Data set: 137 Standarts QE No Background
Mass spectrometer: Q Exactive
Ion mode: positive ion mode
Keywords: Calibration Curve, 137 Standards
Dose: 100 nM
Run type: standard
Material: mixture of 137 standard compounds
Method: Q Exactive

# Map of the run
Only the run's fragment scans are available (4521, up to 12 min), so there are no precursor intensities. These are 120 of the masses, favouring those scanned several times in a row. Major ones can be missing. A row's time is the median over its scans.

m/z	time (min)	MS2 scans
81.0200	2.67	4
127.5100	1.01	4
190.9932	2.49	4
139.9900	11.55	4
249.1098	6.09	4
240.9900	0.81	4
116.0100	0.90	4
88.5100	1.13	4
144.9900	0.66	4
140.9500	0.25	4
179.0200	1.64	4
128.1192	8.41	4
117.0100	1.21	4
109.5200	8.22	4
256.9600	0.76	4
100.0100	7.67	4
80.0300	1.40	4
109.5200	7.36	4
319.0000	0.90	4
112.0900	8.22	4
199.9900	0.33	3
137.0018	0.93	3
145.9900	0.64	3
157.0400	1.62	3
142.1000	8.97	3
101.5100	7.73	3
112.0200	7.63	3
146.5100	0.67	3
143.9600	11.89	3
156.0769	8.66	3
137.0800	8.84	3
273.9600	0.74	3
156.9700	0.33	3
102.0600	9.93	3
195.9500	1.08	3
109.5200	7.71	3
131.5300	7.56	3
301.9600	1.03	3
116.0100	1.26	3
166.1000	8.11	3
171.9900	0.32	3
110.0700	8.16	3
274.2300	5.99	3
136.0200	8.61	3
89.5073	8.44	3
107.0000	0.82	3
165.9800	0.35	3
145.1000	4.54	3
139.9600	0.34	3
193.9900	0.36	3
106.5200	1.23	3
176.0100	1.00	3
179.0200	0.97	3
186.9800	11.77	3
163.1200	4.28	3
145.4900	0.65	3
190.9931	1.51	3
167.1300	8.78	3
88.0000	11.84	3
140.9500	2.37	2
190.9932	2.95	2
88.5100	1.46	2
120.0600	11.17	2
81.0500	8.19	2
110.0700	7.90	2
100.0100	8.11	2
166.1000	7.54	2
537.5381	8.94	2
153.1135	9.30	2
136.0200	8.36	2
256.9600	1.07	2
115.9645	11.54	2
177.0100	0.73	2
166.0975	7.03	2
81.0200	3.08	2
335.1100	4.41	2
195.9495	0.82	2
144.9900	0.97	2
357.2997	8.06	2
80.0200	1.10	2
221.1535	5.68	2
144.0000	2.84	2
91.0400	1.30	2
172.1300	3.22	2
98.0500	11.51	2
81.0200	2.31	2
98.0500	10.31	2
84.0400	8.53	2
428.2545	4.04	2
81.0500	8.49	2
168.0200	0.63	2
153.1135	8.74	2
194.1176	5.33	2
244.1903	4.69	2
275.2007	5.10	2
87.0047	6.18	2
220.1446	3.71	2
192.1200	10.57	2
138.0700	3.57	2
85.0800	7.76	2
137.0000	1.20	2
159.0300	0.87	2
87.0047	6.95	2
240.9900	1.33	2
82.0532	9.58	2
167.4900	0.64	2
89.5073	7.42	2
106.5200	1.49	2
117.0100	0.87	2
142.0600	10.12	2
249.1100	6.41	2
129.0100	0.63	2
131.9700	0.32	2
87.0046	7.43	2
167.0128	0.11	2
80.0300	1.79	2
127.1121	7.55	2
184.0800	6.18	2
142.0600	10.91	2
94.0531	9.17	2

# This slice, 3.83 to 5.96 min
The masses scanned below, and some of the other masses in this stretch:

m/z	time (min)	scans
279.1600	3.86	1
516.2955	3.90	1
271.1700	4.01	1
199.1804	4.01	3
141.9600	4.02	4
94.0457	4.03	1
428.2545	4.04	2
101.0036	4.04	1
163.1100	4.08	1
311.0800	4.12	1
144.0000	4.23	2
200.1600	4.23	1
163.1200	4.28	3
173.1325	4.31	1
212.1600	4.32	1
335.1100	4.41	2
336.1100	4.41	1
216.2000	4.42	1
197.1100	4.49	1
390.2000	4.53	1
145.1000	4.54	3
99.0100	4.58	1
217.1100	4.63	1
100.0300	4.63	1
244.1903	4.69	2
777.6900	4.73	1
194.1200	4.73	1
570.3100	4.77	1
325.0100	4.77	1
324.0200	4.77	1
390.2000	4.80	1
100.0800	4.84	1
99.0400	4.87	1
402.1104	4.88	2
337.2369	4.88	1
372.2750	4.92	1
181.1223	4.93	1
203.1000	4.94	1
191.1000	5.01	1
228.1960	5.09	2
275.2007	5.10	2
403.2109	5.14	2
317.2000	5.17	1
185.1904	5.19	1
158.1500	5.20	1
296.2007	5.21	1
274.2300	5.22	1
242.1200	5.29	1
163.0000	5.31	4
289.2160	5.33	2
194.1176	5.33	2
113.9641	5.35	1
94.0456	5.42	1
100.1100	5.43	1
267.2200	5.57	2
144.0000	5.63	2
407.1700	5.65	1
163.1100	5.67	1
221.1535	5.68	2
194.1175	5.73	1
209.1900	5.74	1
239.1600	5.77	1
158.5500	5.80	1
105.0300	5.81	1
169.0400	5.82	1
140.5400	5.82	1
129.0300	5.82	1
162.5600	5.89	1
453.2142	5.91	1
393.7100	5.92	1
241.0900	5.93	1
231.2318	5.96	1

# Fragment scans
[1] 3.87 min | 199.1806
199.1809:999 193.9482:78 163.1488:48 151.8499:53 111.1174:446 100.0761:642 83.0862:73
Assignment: Small ions: 111.1174 C8H15+, 83.0862 C6H11+.

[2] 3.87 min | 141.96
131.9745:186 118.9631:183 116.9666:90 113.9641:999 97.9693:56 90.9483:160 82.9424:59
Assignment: Reads as inorganic or metal-containing ion. Confidence 0.80.

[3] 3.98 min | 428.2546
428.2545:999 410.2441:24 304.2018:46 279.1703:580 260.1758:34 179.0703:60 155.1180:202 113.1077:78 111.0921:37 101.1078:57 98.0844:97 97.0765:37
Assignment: Putatively Ranolazine (C24H33N3O4, [M+H]+): C1CN(CC(O)COc2ccccc2OC)CCN1CC(O)=Nc1c(C)cccc1C.
Peak formulas, by exact mass:
97.0765 C5H9N2+
101.1078 C5H13N2+
111.0921 C6H11N2+
113.1077 C6H13N2+
155.1180 C8H15N2O+
179.0703 C10H11O3+
260.1758 C15H22N3O+ (piece *CN1CCN(CC(O)=Nc2c(C)cccc2C)CC1)
279.1703 C15H23N2O3+ (piece *CN1CCN(CC(O)COc2ccccc2OC)CC1)
304.2018 C17H26N3O2+ (piece *CC(O)CN1CCN(CC(O)=Nc2c(C)cccc2C)CC1)
410.2441 C24H32N3O3+
428.2545 precursor

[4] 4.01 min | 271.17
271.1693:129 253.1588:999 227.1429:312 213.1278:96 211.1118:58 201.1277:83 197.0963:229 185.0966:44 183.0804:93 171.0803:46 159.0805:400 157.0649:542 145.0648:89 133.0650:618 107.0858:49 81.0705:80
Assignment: [M+H-H2O]+, C18H24O3, CC12CCC3c4ccc(O)cc4CCC3C1CC(O)C2O, Estriol [level 2].
Peak formulas, by exact mass:
81.0705 C6H9+
107.0858 C8H11+
133.0650 C9H9O+
145.0648 C10H9O+
157.0649 C11H9O+
159.0805 C11H11O+
171.0803 C12H11O+
183.0804 C13H11O+
197.0963 C14H13O+
201.1277 C14H17O+
211.1118 C15H15O+
213.1278 C15H17O+
227.1429 C16H19O+
253.1588 C18H21O+
271.1693 precursor

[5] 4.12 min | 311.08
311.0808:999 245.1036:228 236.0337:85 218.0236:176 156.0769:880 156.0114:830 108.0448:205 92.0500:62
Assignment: Putatively Sulfadimethoxine (C12H14N4O4S, [M+H]+): COc1cc(NS(=O)(=O)c2ccc(N)cc2)nc(OC)n1 The isomer Sulfadoxine (COc1ncnc(NS(=O)(=O)c2ccc(N)cc2)c1OC) fits about as well.
Peak formulas, by exact mass:
92.0500 C6H6N+
108.0448 C6H6NO+
156.0114 C6H6NO2S+
156.0769 C6H10N3O2+
218.0236 C6H8N3O4S+
245.1036 C12H13N4O2+
311.0808 precursor

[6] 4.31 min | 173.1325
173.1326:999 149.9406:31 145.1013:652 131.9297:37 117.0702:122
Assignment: Small ions: 117.0702 C9H9+.

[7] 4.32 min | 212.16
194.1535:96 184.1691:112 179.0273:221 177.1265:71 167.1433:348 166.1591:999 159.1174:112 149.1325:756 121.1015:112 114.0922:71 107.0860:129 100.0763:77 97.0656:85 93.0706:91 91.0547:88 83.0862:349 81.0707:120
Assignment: Not annotated.

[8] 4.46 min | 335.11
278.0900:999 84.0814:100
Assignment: Small ions: 84.0814 C5H10N+.

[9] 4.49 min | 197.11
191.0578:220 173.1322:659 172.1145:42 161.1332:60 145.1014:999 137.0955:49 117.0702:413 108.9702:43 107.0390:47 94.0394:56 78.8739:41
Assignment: Small ions: 161.1332 C12H17+.

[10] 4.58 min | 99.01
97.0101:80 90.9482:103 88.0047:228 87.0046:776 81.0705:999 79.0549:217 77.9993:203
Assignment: No confident match or formula.

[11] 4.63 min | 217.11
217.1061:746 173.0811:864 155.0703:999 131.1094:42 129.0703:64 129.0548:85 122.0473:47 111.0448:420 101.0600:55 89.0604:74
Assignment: Unknown.

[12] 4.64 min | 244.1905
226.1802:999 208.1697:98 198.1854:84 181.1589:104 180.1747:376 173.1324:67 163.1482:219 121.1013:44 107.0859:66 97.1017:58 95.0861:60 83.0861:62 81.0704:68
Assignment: C13H25NO3, seen as [M+H]+. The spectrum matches N-Undecanoylglycine, CCCCCCCCCCC(=O)NCC(=O)O (MSI level 2). Chain, branch and double-bond positions are not determined.
Peak formulas, by exact mass:
81.0704 C6H9+
83.0861 C6H11+
95.0861 C7H11+
97.1017 C7H13+
107.0859 C8H11+
121.1013 C9H13+
163.1482 C12H19+
173.1324 C13H17+
180.1747 C12H22N+
181.1589 C12H21O+
198.1854 C12H24NO+
226.1802 C13H24NO2+

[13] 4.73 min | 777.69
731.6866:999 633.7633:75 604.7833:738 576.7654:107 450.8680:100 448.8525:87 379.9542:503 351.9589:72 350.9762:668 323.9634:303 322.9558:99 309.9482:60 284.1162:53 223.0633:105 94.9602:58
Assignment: Formula C15H11I4NO4, ion [M+H]+. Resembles Thyroxine (NC(Cc1cc(I)c(Oc2cc(I)c(O)c(I)c2)c(I)c1)C(=O)O) but not peak for peak; possibly an isomer.

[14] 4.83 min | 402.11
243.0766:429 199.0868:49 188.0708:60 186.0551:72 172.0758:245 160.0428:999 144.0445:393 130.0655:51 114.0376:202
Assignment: [M+H]+ of oxacillin (C19H19N3O5S); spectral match. C12SC(C)(C)C(C(=O)O)N1C(=O)C2NC(=O)c1c(-c2ccccc2)noc1C.
Peak formulas, by exact mass:
114.0376 C5H8NS+
130.0655 C9H8N+
144.0445 C9H6NO+
160.0428 C6H10NO2S+
172.0758 C11H10NO+
188.0708 C11H10NO2+ (piece *C(=O)c1c(-c2ccccc2)noc1C)
199.0868 C12H11N2O+
243.0766 C13H11N2O3+

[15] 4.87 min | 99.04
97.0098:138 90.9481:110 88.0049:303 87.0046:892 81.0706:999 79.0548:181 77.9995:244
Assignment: Unknown.

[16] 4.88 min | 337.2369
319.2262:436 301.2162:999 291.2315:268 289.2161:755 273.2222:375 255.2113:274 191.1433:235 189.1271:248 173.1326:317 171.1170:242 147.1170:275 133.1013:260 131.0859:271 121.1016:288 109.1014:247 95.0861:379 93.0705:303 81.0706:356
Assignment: [M+H-H2O]+ of alprostadil (C20H34O5); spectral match. CCCCCC(O)C=CC1C(O)CC(=O)C1CCCCCCC(=O)O.
Peak formulas, by exact mass:
81.0706 C6H9+
93.0705 C7H9+
95.0861 C7H11+
109.1014 C8H13+
121.1016 C9H13+
131.0859 C10H11+
133.1013 C10H13+
147.1170 C11H15+
171.1170 C13H15+
173.1326 C13H17+
189.1271 C13H17O+
191.1433 C13H19O+
255.2113 C19H27+
273.2222 C19H29O+
289.2161 C19H29O2+
291.2315 C19H31O2+
301.2162 C20H29O2+
319.2262 C20H31O3+

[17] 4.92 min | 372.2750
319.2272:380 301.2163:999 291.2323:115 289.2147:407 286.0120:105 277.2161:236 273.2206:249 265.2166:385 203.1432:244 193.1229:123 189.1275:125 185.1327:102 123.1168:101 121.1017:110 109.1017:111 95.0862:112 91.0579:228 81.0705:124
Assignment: C20H34O5, [M+NH4]+: alprostadil or an isomer (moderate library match). CCCCCC(O)C=CC1C(O)CC(=O)C1CCCCCCC(=O)O.
Peak formulas, by exact mass:
81.0705 C6H9+
95.0862 C7H11+
109.1017 C8H13+
121.1017 C9H13+
123.1168 C9H15+
185.1327 C14H17+
189.1275 C13H17O+
203.1432 C14H19O+
265.2166 C17H29O2+
273.2206 C19H29O+
277.2161 C18H29O2+
289.2147 C19H29O2+
291.2323 C19H31O2+
301.2163 C20H29O2+
319.2272 C20H31O3+

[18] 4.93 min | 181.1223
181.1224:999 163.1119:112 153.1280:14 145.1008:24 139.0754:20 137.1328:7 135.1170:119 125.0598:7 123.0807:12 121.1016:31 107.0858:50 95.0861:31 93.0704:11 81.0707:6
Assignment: Level 2: Dihydroactinidiolide | C11H16O2 | [M+H]+ | CC1(C)CCCC2(C)OC(=O)C=C12.
Peak formulas, by exact mass:
81.0707 C6H9+
93.0704 C7H9+
95.0861 C7H11+
107.0858 C8H11+
121.1016 C9H13+
123.0807 C8H11O+
125.0598 C7H9O2+
135.1170 C10H15+
137.1328 C10H17+
139.0754 C8H11O2+
145.1008 C11H13+
153.1280 C10H17O+
163.1119 C11H15O+
181.1224 precursor

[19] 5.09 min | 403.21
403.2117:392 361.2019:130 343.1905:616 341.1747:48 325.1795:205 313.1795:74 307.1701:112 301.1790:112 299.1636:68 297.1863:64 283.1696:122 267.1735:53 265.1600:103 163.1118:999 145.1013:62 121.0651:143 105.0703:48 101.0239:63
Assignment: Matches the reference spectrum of Cortisone acetate. Formula C23H30O6, ion [M+H]+, structure CC(=O)OCC(=O)C1(O)CCC2C3CC=C4CC(=O)CCC4(C)C3C(=O)CC21C.
Peak formulas, by exact mass:
101.0239 C4H5O3+ (piece *C(=O)COC(C)=O)
105.0703 C8H9+
121.0651 C8H9O+
145.1013 C11H13+
163.1118 C11H15O+
265.1600 C19H21O+
267.1735 C19H23O+
283.1696 C19H23O2+
297.1863 C20H25O2+
299.1636 C19H23O3+
301.1790 C19H25O3+ (piece *C1(O)CCC2C3CC=C4CC(=O)CCC4(C)C3C(=O)CC21C)
307.1701 C21H23O2+
313.1795 C20H25O3+
325.1795 C21H25O3+
341.1747 C21H25O4+
343.1905 C21H27O4+ (piece *CC(=O)C1(O)CCC2C3CC=C4CC(=O)CCC4(C)C3C(=O)CC21C)
361.2019 C21H29O5+
403.2117 precursor

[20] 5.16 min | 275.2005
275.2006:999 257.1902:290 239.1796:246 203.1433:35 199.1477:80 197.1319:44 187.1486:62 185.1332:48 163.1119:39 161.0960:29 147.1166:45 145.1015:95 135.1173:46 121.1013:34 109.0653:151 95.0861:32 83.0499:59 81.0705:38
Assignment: [M+H]+, C18H26O2, CC12CCC3C4CCC(=O)C=C4CCC3C1CCC2O, Nandrolone [level 2] Could also be CC12CCC3C4=C(CCC3C1CCC2O)CC(=O)CC4.
Peak formulas, by exact mass:
81.0705 C6H9+
83.0499 C5H7O+
95.0861 C7H11+
109.0653 C7H9O+
121.1013 C9H13+
135.1173 C10H15+
145.1015 C11H13+
147.1166 C11H15+
161.0960 C11H13O+
163.1119 C11H15O+
185.1332 C14H17+
187.1486 C14H19+
197.1319 C15H17+
199.1477 C15H19+
203.1433 C14H19O+
239.1796 C18H23+
257.1902 C18H25O+
275.2006 precursor

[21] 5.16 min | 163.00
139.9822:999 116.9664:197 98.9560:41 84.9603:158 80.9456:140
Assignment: Reads as inorganic or metal-containing ion. Confidence 0.80.

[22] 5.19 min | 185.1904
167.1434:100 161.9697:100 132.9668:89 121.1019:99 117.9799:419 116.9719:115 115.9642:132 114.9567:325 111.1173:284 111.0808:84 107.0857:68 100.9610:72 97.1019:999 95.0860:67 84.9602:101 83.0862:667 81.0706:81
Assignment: Small ions: 111.1173 C8H15+, 97.1019 C7H13+, 83.0862 C6H11+.

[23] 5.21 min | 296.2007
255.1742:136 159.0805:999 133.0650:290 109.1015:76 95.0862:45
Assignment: Small ions: 109.1015 C8H13+.

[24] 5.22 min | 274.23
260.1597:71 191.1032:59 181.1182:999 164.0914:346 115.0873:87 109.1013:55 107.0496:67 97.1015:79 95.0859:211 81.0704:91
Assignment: Small ions: 109.1013 C8H13+, 97.1015 C7H13+, 95.0859 C7H11+, 81.0704 C6H9+.

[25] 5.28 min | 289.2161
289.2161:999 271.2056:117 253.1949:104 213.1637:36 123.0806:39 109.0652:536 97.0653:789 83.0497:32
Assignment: [M+H]+, C19H28O2, CC12CCC(=O)C=C1CCC1C2CCC2(C)C(O)CCC12, Testosterone [level 2].
Peak formulas, by exact mass:
83.0497 C5H7O+
97.0653 C6H9O+
109.0652 C7H9O+
123.0806 C8H11O+
213.1637 C16H21+
253.1949 C19H25+
271.2056 C19H27O+
289.2161 precursor

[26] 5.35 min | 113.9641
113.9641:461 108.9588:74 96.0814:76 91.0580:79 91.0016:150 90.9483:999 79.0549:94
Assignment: Not annotated.

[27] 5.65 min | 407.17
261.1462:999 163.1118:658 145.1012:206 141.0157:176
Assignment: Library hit: Artesunate; C19H28O8; [M+Na]+; CC1CCC2C(C)C(OC(=O)CCC(=O)O)OC3OC4(C)CCC1C32OO4.
Peak formulas, by exact mass:
141.0157 C4H6NaO4+
145.1012 C11H13+
163.1118 C11H15O+
261.1462 C14H22NaO3+

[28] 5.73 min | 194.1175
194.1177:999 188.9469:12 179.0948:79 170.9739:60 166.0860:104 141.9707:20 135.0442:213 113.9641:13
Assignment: No annotation.

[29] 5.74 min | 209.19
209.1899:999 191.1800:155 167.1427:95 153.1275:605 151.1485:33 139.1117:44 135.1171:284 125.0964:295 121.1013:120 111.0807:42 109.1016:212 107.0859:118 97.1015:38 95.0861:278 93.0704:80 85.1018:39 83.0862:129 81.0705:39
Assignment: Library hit: 2,4,7,9-Tetramethyl-5-decyne-4,7-diol; C14H26O2; [M+H-H2O]+; CC(C)CC(C)(O)C#CC(C)(O)CC(C)C.
Peak formulas, by exact mass:
83.0862 C6H11+
85.1018 C6H13+
95.0861 C7H11+
107.0859 C8H11+
109.1016 C8H13+
111.0807 C7H11O+
121.1013 C9H13+
125.0964 C8H13O+ (piece *C#CC(C)(O)CC(C)C)
135.1171 C10H15+
139.1117 C9H15O+
153.1275 C10H17O+
167.1427 C11H19O+
191.1800 C14H23+
209.1899 precursor

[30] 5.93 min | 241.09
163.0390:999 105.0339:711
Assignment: No confident match or formula.

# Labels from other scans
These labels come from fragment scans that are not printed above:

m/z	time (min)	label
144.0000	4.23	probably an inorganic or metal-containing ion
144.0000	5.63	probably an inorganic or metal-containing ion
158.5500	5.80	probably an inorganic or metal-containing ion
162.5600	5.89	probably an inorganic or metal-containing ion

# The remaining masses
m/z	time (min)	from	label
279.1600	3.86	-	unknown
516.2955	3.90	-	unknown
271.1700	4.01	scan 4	putatively Estriol, C18H24O3 [M+H-H2O]+
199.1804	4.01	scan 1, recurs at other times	unknown (perhaps background, or a peak's tail)
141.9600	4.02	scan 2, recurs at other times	probably an inorganic or metal-containing ion (perhaps background, or a peak's tail)
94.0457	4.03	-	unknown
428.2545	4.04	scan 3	putatively Ranolazine, C24H33N3O4 [M+H]+
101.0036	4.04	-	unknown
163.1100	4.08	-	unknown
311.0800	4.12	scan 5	putatively Sulfadimethoxine or an isomer, C12H14N4O4S [M+H]+, often an added standard
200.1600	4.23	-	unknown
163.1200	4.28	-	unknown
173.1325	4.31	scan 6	unknown
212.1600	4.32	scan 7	unknown
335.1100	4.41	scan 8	unknown
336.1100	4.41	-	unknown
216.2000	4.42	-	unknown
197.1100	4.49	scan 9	unknown
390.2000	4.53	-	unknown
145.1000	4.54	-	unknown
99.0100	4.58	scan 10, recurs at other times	unknown (perhaps background, or a peak's tail)
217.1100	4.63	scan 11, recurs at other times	unknown (perhaps background, or a peak's tail)
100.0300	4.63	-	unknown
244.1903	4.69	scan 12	putatively N-Undecanoylglycine or an isomer, C13H25NO3 [M+H]+
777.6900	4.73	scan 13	tentatively Thyroxine or an isomer, C15H11I4NO4 [M+H]+
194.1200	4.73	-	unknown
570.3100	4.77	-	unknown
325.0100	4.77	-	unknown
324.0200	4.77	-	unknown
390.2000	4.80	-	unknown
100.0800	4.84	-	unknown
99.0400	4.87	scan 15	unknown
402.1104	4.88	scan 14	putatively oxacillin, C19H19N3O5S [M+H]+
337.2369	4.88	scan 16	putatively alprostadil, C20H34O5 [M+H-H2O]+
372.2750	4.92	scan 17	tentatively alprostadil or an isomer, C20H34O5 [M+NH4]+
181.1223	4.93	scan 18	putatively Dihydroactinidiolide, C11H16O2 [M+H]+
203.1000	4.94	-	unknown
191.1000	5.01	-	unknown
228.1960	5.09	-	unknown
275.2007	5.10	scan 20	putatively Nandrolone or an isomer, C18H26O2 [M+H]+
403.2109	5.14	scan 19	putatively Cortisone acetate, C23H30O6 [M+H]+
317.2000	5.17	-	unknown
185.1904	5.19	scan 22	unknown
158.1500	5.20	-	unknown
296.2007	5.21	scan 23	unknown
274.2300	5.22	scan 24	unknown
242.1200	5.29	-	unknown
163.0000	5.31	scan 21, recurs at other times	probably an inorganic or metal-containing ion (perhaps background, or a peak's tail)
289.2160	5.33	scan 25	putatively Testosterone, C19H28O2 [M+H]+
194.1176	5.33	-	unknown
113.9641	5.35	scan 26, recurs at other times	unknown (perhaps background, or a peak's tail)
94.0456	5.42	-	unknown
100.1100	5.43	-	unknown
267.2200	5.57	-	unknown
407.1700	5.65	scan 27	putatively Artesunate, C19H28O8 [M+Na]+
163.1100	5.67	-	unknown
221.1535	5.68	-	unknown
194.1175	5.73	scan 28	unknown
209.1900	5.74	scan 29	putatively 2,4,7,9-Tetramethyl-5-decyne-4,7-diol, C14H26O2 [M+H-H2O]+, usually a lab contaminant
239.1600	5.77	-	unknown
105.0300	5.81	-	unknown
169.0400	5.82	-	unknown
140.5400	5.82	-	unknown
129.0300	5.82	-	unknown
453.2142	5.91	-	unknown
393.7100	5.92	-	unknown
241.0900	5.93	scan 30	unknown
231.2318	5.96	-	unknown